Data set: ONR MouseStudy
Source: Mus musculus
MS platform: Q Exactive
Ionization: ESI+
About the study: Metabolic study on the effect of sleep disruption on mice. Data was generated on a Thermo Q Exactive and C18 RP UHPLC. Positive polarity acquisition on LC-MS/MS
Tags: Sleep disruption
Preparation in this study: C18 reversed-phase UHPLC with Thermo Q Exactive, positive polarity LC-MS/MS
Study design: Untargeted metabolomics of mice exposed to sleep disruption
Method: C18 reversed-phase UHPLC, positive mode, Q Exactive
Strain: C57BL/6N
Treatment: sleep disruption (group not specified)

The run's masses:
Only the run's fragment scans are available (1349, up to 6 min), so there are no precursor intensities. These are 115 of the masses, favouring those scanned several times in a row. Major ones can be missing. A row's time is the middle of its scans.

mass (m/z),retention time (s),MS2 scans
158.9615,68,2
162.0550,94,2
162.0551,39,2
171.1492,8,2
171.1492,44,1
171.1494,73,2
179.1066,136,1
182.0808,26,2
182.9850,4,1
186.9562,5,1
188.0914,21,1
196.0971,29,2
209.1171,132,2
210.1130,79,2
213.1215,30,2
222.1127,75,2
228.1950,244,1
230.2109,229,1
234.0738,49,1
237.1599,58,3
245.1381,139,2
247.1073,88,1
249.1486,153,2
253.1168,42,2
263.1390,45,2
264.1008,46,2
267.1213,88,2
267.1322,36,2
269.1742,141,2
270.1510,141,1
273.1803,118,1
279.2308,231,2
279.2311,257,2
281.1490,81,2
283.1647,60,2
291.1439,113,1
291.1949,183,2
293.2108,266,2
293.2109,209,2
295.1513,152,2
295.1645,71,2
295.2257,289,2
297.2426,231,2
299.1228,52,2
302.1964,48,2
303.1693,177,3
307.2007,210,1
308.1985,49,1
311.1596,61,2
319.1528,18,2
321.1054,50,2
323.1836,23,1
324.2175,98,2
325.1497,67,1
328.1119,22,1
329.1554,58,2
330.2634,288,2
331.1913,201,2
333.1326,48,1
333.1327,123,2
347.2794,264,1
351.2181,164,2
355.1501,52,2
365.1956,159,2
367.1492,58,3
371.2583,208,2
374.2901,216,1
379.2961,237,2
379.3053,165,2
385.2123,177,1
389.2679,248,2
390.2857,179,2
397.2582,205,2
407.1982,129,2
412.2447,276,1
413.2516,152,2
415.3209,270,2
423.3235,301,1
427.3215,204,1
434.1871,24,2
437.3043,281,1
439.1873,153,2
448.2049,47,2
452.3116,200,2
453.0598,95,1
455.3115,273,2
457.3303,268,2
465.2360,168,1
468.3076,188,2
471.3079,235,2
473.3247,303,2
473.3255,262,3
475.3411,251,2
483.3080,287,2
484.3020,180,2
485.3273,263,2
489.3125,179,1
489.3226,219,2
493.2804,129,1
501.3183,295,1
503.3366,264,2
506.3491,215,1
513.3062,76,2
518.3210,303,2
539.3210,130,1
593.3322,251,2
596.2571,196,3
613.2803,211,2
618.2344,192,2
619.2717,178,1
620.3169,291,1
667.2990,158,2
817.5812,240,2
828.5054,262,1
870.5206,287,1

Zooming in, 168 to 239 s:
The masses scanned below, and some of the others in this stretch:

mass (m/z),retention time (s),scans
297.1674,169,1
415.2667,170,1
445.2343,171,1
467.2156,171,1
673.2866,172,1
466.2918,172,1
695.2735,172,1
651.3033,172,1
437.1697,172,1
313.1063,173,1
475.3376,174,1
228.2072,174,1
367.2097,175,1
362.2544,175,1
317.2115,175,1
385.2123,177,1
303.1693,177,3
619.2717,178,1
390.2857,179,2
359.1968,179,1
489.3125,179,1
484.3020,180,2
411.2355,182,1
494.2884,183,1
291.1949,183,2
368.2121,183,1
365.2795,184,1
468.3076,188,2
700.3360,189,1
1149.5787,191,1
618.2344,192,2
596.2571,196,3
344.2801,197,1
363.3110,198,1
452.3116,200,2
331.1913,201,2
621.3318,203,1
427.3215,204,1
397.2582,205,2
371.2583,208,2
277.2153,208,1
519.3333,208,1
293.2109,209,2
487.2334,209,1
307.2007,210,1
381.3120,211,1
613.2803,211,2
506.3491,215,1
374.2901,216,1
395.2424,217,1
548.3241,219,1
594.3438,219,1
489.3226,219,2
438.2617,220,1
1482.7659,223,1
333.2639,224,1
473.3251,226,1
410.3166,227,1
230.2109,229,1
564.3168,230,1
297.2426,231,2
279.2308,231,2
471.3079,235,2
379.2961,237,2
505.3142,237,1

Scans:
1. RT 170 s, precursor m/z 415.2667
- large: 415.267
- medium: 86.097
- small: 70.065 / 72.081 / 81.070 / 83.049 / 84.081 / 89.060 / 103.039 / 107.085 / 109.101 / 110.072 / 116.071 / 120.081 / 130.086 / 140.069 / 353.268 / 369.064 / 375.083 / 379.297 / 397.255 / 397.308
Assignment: Ion formula probably C23H35N4O3+. This ion alone may not settle the call. Estimated probability 0.54.
Peaks:
  415.267: C23H35N4O3+ precursor
  130.086: C6H12NO2+
  120.081: C8H10N+
  116.071: C5H10NO2+
  110.072: C5H8N3+
  109.101: C8H13+
  107.085: C8H11+
  103.039: C4H7O3+
  86.097: C5H12N+
  84.081: C5H10N+
  83.049: C5H7O+
  81.070: C6H9+
  72.081: C4H10N+
  70.065: C4H8N+

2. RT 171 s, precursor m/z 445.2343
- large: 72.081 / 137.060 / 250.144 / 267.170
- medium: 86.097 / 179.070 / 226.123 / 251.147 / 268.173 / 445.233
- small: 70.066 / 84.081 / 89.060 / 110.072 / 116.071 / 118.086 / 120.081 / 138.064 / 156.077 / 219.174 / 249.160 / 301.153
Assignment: Tentatively JBIR-94, COc1cc(CCC(=O)NCCCCNC(=O)CCc2ccc(O)c(OC)c2)ccc1O (C24H32N2O6, [M+H]+). Estimated probability 0.67.
Peaks:
  445.233: C24H33N2O6+ precursor
  301.153: C17H21N2O3+
  267.170: C14H23N2O3+
  250.144: C14H20NO3+
  249.160: C14H21N2O2+
  226.123: C15H16NO+
  179.070: C10H11O3+
  137.060: C8H9O2+
  120.081: C8H10N+
  118.086: C5H12NO2+
  116.071: C5H10NO2+
  86.097: C5H12N+
  84.081: C5H10N+
  72.081: C4H10N+
  70.066: C4H8N+
Possible structures for C24H32N2O6 [M+H]+ (probability):
  JBIR-94, COc1cc(CCC(=O)NCCCCNC(=O)CCc2ccc(O)c(OC)c2)ccc1O 0.67
  not listed 0.33

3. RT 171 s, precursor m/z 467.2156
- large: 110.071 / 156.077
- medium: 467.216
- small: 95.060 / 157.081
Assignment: Appears at about the same time as scan 2, and together they fit one molecule, C24H32N2O6, as [M+H]+ there and [M+Na]+ here. That would make the ion C24H32N2NaO6+.

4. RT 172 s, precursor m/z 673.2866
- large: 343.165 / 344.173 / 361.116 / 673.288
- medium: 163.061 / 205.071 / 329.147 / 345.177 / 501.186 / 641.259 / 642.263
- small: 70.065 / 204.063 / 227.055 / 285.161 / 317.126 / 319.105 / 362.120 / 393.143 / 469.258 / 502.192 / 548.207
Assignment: Ion formula probably C34H42N4NaO9+. This scan alone may not settle the call. Estimated probability 0.71.
Peaks:
  673.288: C34H42N4NaO9+ precursor
  641.259: C33H38N4NaO8+ loss of CH4O
  204.063: C9H11NNaO3+
  70.065: C4H8N+

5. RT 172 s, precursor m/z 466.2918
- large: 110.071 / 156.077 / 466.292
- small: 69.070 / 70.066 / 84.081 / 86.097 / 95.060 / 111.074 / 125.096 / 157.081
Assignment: Ion formula probably C24H40N3O6+. Estimated probability 0.64.
Peaks:
  466.292: C24H40N3O6+ precursor
  156.077: C6H10N3O2+
  110.071: C5H8N3+
  84.081: C5H10N+

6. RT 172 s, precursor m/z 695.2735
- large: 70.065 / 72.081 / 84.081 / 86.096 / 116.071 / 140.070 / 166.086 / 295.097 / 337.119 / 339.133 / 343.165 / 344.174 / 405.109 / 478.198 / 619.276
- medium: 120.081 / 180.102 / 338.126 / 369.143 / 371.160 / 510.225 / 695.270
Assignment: Low-mass fragments fit 120.081 C8H10N+, 116.071 C5H10NO2+, 86.096 C5H12N+, 84.081 C5H10N+, 72.081 C4H10N+, 70.065 C4H8N+.

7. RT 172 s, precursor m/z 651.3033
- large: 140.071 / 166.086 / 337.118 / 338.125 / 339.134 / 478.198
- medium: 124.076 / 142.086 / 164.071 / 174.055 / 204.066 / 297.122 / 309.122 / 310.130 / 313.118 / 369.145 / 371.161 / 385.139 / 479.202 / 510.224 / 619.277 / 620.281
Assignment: Likely formula C34H42N4O9 ([M+H]+, ion C34H43N4O9+). Estimated probability 0.88.
Peaks:
  619.277: C33H39N4O8+ loss of CH4O
  385.139: C20H21N2O6+
  371.161: C20H23N2O5+
  369.145: C20H21N2O5+
  339.134: C19H19N2O4+
  337.118: C19H17N2O4+
  313.118: C17H17N2O4+
  310.130: C15H20NO6+
  309.122: C18H17N2O3+
  297.122: C17H17N2O3+
  204.066: C11H10NO3+
  174.055: C10H8NO2+
  166.086: C9H12NO2+
  164.071: C9H10NO2+
  142.086: C7H12NO2+
  140.071: C7H10NO2+
  124.076: C7H10NO+

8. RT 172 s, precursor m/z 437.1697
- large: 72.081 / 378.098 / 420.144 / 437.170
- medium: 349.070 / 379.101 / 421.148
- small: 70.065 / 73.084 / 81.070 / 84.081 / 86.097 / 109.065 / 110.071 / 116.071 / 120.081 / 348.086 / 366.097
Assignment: Ion formula probably C24H25N2O6+. This scan alone may not settle the call. Estimated probability 0.79.
Peaks:
  437.170: C24H25N2O6+ precursor
  420.144: C24H22NO6+ loss of NH3
  378.098: C21H16NO6+ loss of C3H9N
  366.097: C20H16NO6+ loss of C4H9N
  349.070: C20H13O6+ loss of C4H12N2
  116.071: C5H10NO2+
  86.097: C5H12N+
  84.081: C5H10N+
  72.081: C4H10N+
  70.065: C4H8N+

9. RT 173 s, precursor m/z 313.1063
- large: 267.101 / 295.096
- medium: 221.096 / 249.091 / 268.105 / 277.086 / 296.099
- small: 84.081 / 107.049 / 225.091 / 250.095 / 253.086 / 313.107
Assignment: Likely formula C18H16O5 ([M+H]+, ion C18H17O5+). Estimated probability 0.88.
Peaks:
  313.107: C18H17O5+ precursor
  295.096: C18H15O4+ loss of H2O
  277.086: C18H13O3+ loss of 2 H2O
  267.101: C17H15O3+ loss of CH2O2
  249.091: C17H13O2+ loss of CH2O2 + H2O
  225.091: C15H13O2+ loss of C3H4O3
  221.096: C16H13O+ loss of C2H4O4
  107.049: C7H7O+

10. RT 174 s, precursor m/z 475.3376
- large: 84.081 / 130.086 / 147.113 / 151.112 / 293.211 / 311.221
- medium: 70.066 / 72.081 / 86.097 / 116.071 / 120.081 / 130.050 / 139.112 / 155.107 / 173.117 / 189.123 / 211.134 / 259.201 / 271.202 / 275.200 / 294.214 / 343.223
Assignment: Formula candidates: C24H47N2O7+, score 0.55. Top candidate: [M+H]+ of C24H46N2O7. Under C24H47N2O7+: peaks explained: 343.223 C17H31N2O5+, 311.221 C18H31O4+, 271.202 C14H27N2O3+, 259.201 C13H27N2O3+, 211.134 C12H19O3+, 189.123 C8H17N2O3+, 173.117 C9H17O3+, 155.107 C9H15O2+, 151.112 C10H15O+, 147.113 C6H15N2O2+, 139.112 C9H15O+, 130.086 C6H12NO2+, 130.050 C5H8NO3+, 120.081 C8H10N+, 116.071 C5H10NO2+, 86.097 C5H12N+, 84.081 C5H10N+, 72.081 C4H10N+, 70.066 C4H8N+.

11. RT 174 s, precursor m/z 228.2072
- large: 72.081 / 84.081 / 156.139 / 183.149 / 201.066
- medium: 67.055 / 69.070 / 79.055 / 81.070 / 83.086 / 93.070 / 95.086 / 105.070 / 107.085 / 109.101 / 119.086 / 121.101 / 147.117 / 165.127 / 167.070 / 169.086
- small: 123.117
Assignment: The ion is C12H26N3O+. This scan alone may not settle the call. Estimated probability 0.93.
Peaks:
  183.149: C10H19N2O+ loss of C2H7N
  156.139: C9H18NO+ loss of C3H8N2
  123.117: C9H15+
  119.086: C9H11+
  109.101: C8H13+
  107.085: C8H11+
  105.070: C8H9+
  95.086: C7H11+
  93.070: C7H9+
  84.081: C5H10N+
  83.086: C6H11+
  81.070: C6H9+
  79.055: C6H7+
  72.081: C4H10N+
  69.070: C5H9+
  67.055: C5H7+

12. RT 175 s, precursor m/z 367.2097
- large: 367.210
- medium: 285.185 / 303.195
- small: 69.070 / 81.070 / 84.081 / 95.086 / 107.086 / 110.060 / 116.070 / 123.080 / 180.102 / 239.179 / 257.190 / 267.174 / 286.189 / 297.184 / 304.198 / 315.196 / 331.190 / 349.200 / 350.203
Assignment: Precursor loses H2O to 349.200, 2 H2O to 331.190, CH2O2 + H2O to 303.195. Low-mass fragments fit 116.070 C5H10NO2+, 107.086 C8H11+, 95.086 C7H11+, 84.081 C5H10N+, 81.070 C6H9+, 69.070 C5H9+.

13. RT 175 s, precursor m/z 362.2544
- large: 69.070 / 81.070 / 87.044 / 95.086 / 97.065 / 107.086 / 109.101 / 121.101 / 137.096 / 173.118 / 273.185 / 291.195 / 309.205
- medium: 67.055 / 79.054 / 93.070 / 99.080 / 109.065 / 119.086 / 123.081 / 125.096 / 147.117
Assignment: Likely formula C18H32O6 ([M+NH4]+, ion C18H36NO6+). Estimated probability 0.97.
Peaks:
  309.205: C18H29O4+ loss of 2 H2O + NH3
  291.195: C18H27O3+
  273.185: C18H25O2+
  173.118: C9H17O3+
  147.117: C11H15+
  137.096: C9H13O+
  125.096: C8H13O+
  123.081: C8H11O+
  119.086: C9H11+
  109.101: C8H13+
  109.065: C7H9O+
  107.086: C8H11+
  99.080: C6H11O+
  97.065: C6H9O+
  95.086: C7H11+
  93.070: C7H9+
  87.044: C4H7O2+
  81.070: C6H9+
  79.054: C6H7+
  69.070: C5H9+
  67.055: C5H7+
Possible structures for C18H32O6 [M+NH4]+ (probability):
  delta14-10-PhytoF, CCC(O)C=CC1OC(C(O)CCCCCCCC(=O)O)CC1O 0.13
  delta14-9-PhytoF, CCC(O)C=CC(O)C1CC(O)C(CCCCCCCC(=O)O)O1 0.09
  delta10-13-PhytoF, CCC1OC(C(O)C=CC(O)CCCCCCCC(=O)O)CC1O 0.04
  FA 18:2+4O, CCC(O)C1CC(O)C(C=CC(O)CCCCCCCC(=O)O)O1 0.04
  not listed 0.70

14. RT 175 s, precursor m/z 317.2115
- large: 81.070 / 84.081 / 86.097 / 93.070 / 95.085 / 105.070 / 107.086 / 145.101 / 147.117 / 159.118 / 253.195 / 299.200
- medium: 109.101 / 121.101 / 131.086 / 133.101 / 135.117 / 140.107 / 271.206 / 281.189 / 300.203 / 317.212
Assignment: Precursor loses H2O to 299.200, CH2O2 to 271.206, CH2O2 + H2O to 253.195. Low-mass fragments fit 159.118 C12H15+, 147.117 C11H15+, 145.101 C11H13+, 135.117 C10H15+, 131.086 C10H11+, 109.101 C8H13+, 107.086 C8H11+, 105.070 C8H9+, 95.085 C7H11+, 93.070 C7H9+, 86.097 C5H12N+, 84.081 C5H10N+, 81.070 C6H9+.

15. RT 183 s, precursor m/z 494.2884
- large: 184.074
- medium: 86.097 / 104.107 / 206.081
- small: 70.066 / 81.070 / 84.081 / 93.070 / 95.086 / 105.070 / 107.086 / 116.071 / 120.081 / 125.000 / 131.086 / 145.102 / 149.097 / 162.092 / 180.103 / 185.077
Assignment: The ion is C23H45NO8P+. Estimated probability 0.99.
Peaks:
  206.081: C11H12NO3+
  184.074: C5H15NO4P+
  180.103: C10H14NO2+
  162.092: C10H12NO+
  149.097: C10H13O+
  131.086: C10H11+
  125.000: C2H6O4P+
  120.081: C8H10N+
  116.071: C5H10NO2+
  104.107: C5H14NO+
  95.086: C7H11+
  86.097: C5H12N+
  84.081: C5H10N+
  81.070: C6H9+
  70.066: C4H8N+

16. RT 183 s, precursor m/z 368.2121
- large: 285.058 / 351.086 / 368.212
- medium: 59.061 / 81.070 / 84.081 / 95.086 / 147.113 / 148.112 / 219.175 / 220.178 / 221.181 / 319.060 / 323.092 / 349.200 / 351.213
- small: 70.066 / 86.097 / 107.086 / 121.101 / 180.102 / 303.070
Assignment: Low-mass fragments fit 148.112 C10H14N+, 107.086 C8H11+, 95.086 C7H11+, 86.097 C5H12N+, 84.081 C5H10N+, 81.070 C6H9+, 70.066 C4H8N+, 59.061 C2H7N2+.

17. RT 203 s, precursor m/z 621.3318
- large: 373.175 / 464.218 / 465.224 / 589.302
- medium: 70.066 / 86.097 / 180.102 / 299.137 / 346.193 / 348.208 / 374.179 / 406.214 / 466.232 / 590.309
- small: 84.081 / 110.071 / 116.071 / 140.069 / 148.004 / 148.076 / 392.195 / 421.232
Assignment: Likely formula C34H44N4O7 ([M+H]+, ion C34H45N4O7+). Estimated probability 0.92. Likely class: Tetrapyrroles and derivatives.
Peaks:
  589.302: C33H41N4O6+ loss of CH4O
  466.232: C26H32N3O5+
  465.224: C28H33O6+
  464.218: C26H30N3O5+
  421.232: C22H33N2O6+
  406.214: C24H28N3O3+
  392.195: C23H26N3O3+
  373.175: C20H25N2O5+
  348.208: C22H26N3O+
  346.193: C22H24N3O+
  180.102: C10H14NO2+
  148.076: C9H10NO+
  116.071: C5H10NO2+
  110.071: C5H8N3+
  86.097: C5H12N+
  84.081: C5H10N+
  70.066: C4H8N+
Possible structures for C34H44N4O7 [M+H]+ (probability):
  CCC1=C(C)C(Cc2[nH]c(C=C3N=C(C=C4NC(=O)C(C)C4C(C)OC)C(C)=C3CCC(=O)O)c(CCC(=O)O)c2C)NC1=O (in silico) 0.11
  not listed 0.89

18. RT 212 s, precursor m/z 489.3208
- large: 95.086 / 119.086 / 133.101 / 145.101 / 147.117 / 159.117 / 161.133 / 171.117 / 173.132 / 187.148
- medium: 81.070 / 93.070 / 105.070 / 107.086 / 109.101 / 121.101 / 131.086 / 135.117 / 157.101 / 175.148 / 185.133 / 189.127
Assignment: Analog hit: 11-Anhydro-16-oxoalisol A | CC(CC(O)C(O)C(C)(C)O)C1=C2C=CC3C4(C)CCC(=O)C(C)(C)C4CCC3(C)C2(C)CC1=O | [M+H]+ | delta +1.9793 | +O -CH2. 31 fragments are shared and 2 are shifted. So [M+H]+ of C29H44O6. The formula is firmer than the structure.
Peaks:
  189.127: C13H17O+
  187.148: C14H19+
  185.133: C14H17+
  173.132: C13H17+
  171.117: C13H15+
  161.133: C12H17+
  159.117: C12H15+
  157.101: C12H13+
  147.117: C11H15+
  145.101: C11H13+
  135.117: C10H15+
  131.086: C10H11+
  119.086: C9H11+
  109.101: C8H13+
  107.086: C8H11+
  105.070: C8H9+
  95.086: C7H11+
  93.070: C7H9+
  81.070: C6H9+

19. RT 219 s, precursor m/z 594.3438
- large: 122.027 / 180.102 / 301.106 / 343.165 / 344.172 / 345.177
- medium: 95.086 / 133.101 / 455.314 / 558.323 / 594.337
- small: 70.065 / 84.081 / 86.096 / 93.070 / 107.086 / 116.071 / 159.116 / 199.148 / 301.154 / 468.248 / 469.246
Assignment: Precursor loses 2 H2O to 558.323. Low-mass fragments fit 116.071 C5H10NO2+, 107.086 C8H11+, 95.086 C7H11+, 93.070 C7H9+, 86.096 C5H12N+, 84.081 C5H10N+, 70.065 C4H8N+.

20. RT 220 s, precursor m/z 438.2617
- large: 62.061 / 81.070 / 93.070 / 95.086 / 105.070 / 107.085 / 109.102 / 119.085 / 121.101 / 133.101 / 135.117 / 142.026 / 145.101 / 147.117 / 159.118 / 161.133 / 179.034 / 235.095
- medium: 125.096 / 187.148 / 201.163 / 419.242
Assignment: Low-mass fragments fit 161.133 C12H17+, 159.118 C12H15+, 147.117 C11H15+, 145.101 C11H13+, 135.117 C10H15+, 119.085 C9H11+, 109.102 C8H13+, 107.085 C8H11+, 105.070 C8H9+, 95.086 C7H11+, 93.070 C7H9+, 81.070 C6H9+, 62.061 C2H8NO+. Formula candidates: C27H36NO4+, score 0.30; C20H41NO7P+, score 0.18.

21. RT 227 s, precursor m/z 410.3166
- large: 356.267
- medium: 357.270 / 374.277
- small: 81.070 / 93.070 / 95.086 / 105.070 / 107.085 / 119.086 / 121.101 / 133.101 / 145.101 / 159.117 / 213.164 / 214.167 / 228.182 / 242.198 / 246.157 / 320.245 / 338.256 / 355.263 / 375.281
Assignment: Low-mass fragments fit 159.117 C12H15+, 145.101 C11H13+, 119.086 C9H11+, 107.085 C8H11+, 95.086 C7H11+, 81.070 C6H9+.

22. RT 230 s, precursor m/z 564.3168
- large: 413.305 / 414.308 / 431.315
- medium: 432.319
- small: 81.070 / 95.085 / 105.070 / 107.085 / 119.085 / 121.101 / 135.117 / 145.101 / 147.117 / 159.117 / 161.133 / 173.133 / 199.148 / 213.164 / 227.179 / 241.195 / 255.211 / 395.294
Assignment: Likely formula C27H46O9S ([M+NH4]+, ion C27H50NO9S+). Estimated probability 0.98. Likely class: Steroids and steroid derivatives.
Peaks:
  413.305: C24H45O3S+
  255.211: C19H27+
  241.195: C18H25+
  227.179: C17H23+
  213.164: C16H21+
  199.148: C15H19+
  161.133: C12H17+
  159.117: C12H15+
  147.117: C11H15+
  145.101: C11H13+
  119.085: C9H11+
  107.085: C8H11+
  95.085: C7H11+
  81.070: C6H9+

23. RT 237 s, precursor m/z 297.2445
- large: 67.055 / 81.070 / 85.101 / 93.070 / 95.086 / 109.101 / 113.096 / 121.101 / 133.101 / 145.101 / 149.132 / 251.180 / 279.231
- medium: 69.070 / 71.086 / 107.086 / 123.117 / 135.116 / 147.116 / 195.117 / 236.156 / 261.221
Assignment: Ion formula probably C18H33O3+. This scan alone may not settle the call. Estimated probability 0.64.
Peaks:
  279.231: C18H31O2+ loss of H2O
  261.221: C18H29O+ loss of 2 H2O
  149.132: C11H17+
  147.116: C11H15+
  145.101: C11H13+
  135.116: C10H15+
  123.117: C9H15+
  113.096: C7H13O+
  109.101: C8H13+
  107.086: C8H11+
  95.086: C7H11+
  93.070: C7H9+
  85.101: C6H13+
  81.070: C6H9+
  71.086: C5H11+
  69.070: C5H9+
  67.055: C5H7+

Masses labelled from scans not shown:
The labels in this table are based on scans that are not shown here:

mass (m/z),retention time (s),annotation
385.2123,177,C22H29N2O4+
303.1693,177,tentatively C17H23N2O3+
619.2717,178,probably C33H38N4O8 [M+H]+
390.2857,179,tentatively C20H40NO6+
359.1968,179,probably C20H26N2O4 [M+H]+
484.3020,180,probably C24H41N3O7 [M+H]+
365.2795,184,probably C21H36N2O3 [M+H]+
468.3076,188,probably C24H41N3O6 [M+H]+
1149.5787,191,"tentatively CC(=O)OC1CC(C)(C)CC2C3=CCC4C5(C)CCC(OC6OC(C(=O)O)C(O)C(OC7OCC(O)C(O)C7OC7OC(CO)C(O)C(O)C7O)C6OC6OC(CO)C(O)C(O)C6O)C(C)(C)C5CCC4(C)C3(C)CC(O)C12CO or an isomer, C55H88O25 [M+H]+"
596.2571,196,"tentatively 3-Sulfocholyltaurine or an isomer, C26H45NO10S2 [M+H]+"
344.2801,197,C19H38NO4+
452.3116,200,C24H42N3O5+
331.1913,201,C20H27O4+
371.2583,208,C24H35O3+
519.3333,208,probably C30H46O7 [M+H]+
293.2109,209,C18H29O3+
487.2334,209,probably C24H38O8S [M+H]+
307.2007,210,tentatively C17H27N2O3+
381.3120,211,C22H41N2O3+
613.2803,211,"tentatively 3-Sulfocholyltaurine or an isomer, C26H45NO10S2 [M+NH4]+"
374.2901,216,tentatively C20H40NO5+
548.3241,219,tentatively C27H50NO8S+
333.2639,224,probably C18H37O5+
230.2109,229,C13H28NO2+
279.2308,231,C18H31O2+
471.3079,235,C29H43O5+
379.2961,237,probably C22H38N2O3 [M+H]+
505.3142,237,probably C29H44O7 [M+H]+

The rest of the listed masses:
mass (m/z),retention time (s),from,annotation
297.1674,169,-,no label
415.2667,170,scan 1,tentatively C23H35N4O3+
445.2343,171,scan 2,"tentatively JBIR-94, C24H32N2O6 [M+H]+"
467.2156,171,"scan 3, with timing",probably [M+Na]+ of the molecule that gives 445.2343 (tentatively JBIR-94)
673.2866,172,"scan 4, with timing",probably [M+Na]+ of the molecule that gives 651.3033 (C34H42N4O9)
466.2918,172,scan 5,tentatively C24H40N3O6+
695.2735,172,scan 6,no label
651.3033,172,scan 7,probably C34H42N4O9 [M+H]+
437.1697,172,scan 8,tentatively C24H25N2O6+
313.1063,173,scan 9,probably C18H16O5 [M+H]+
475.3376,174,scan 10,no label
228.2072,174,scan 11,probably C12H26N3O+
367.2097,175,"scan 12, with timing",probably [M+Na]+ of the molecule that gives 362.2544 (C18H32O6)
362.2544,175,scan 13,probably C18H32O6 [M+NH4]+
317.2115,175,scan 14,no label
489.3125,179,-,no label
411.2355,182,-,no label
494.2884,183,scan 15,C23H45NO8P+
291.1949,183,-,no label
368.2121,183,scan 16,no label
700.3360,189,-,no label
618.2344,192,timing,probably [M+Na]+ of the molecule that gives 596.2571 (tentatively 3-Sulfocholyltaurine or an isomer)
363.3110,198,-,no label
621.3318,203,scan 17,probably C34H44N4O7 [M+H]+
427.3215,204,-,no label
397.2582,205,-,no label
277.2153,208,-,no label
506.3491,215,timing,probably [M+NH4]+ of the molecule that gives 489.3226 (C29H44O6)
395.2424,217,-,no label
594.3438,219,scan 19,no label
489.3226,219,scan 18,probably C29H44O6 [M+H]+
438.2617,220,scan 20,no label
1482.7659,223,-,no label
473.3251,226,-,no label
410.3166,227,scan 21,no label
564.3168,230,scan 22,probably C27H46O9S [M+NH4]+
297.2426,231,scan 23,tentatively C18H33O3+

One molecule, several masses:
- At 171 s, 2 masses probably come from one molecule, tentatively JBIR-94 (C24H32N2O6): 445.2343 [M+H]+ and 467.2156 [M+Na]+.
- At 172 s, 2 masses probably come from one molecule, C34H42N4O9: 651.3033 [M+H]+ and 673.2866 [M+Na]+.
- At 175 s, 2 masses probably come from one molecule, C18H32O6: 362.2544 [M+NH4]+ and 367.2097 [M+Na]+.
- At 196 s, 2 masses probably come from one molecule, tentatively 3-Sulfocholyltaurine or an isomer (C26H45NO10S2): 596.2571 [M+H]+ and 618.2344 [M+Na]+.
- At 219 s, 2 masses probably come from one molecule, C29H44O6: 489.3226 [M+H]+ and 506.3491 [M+NH4]+.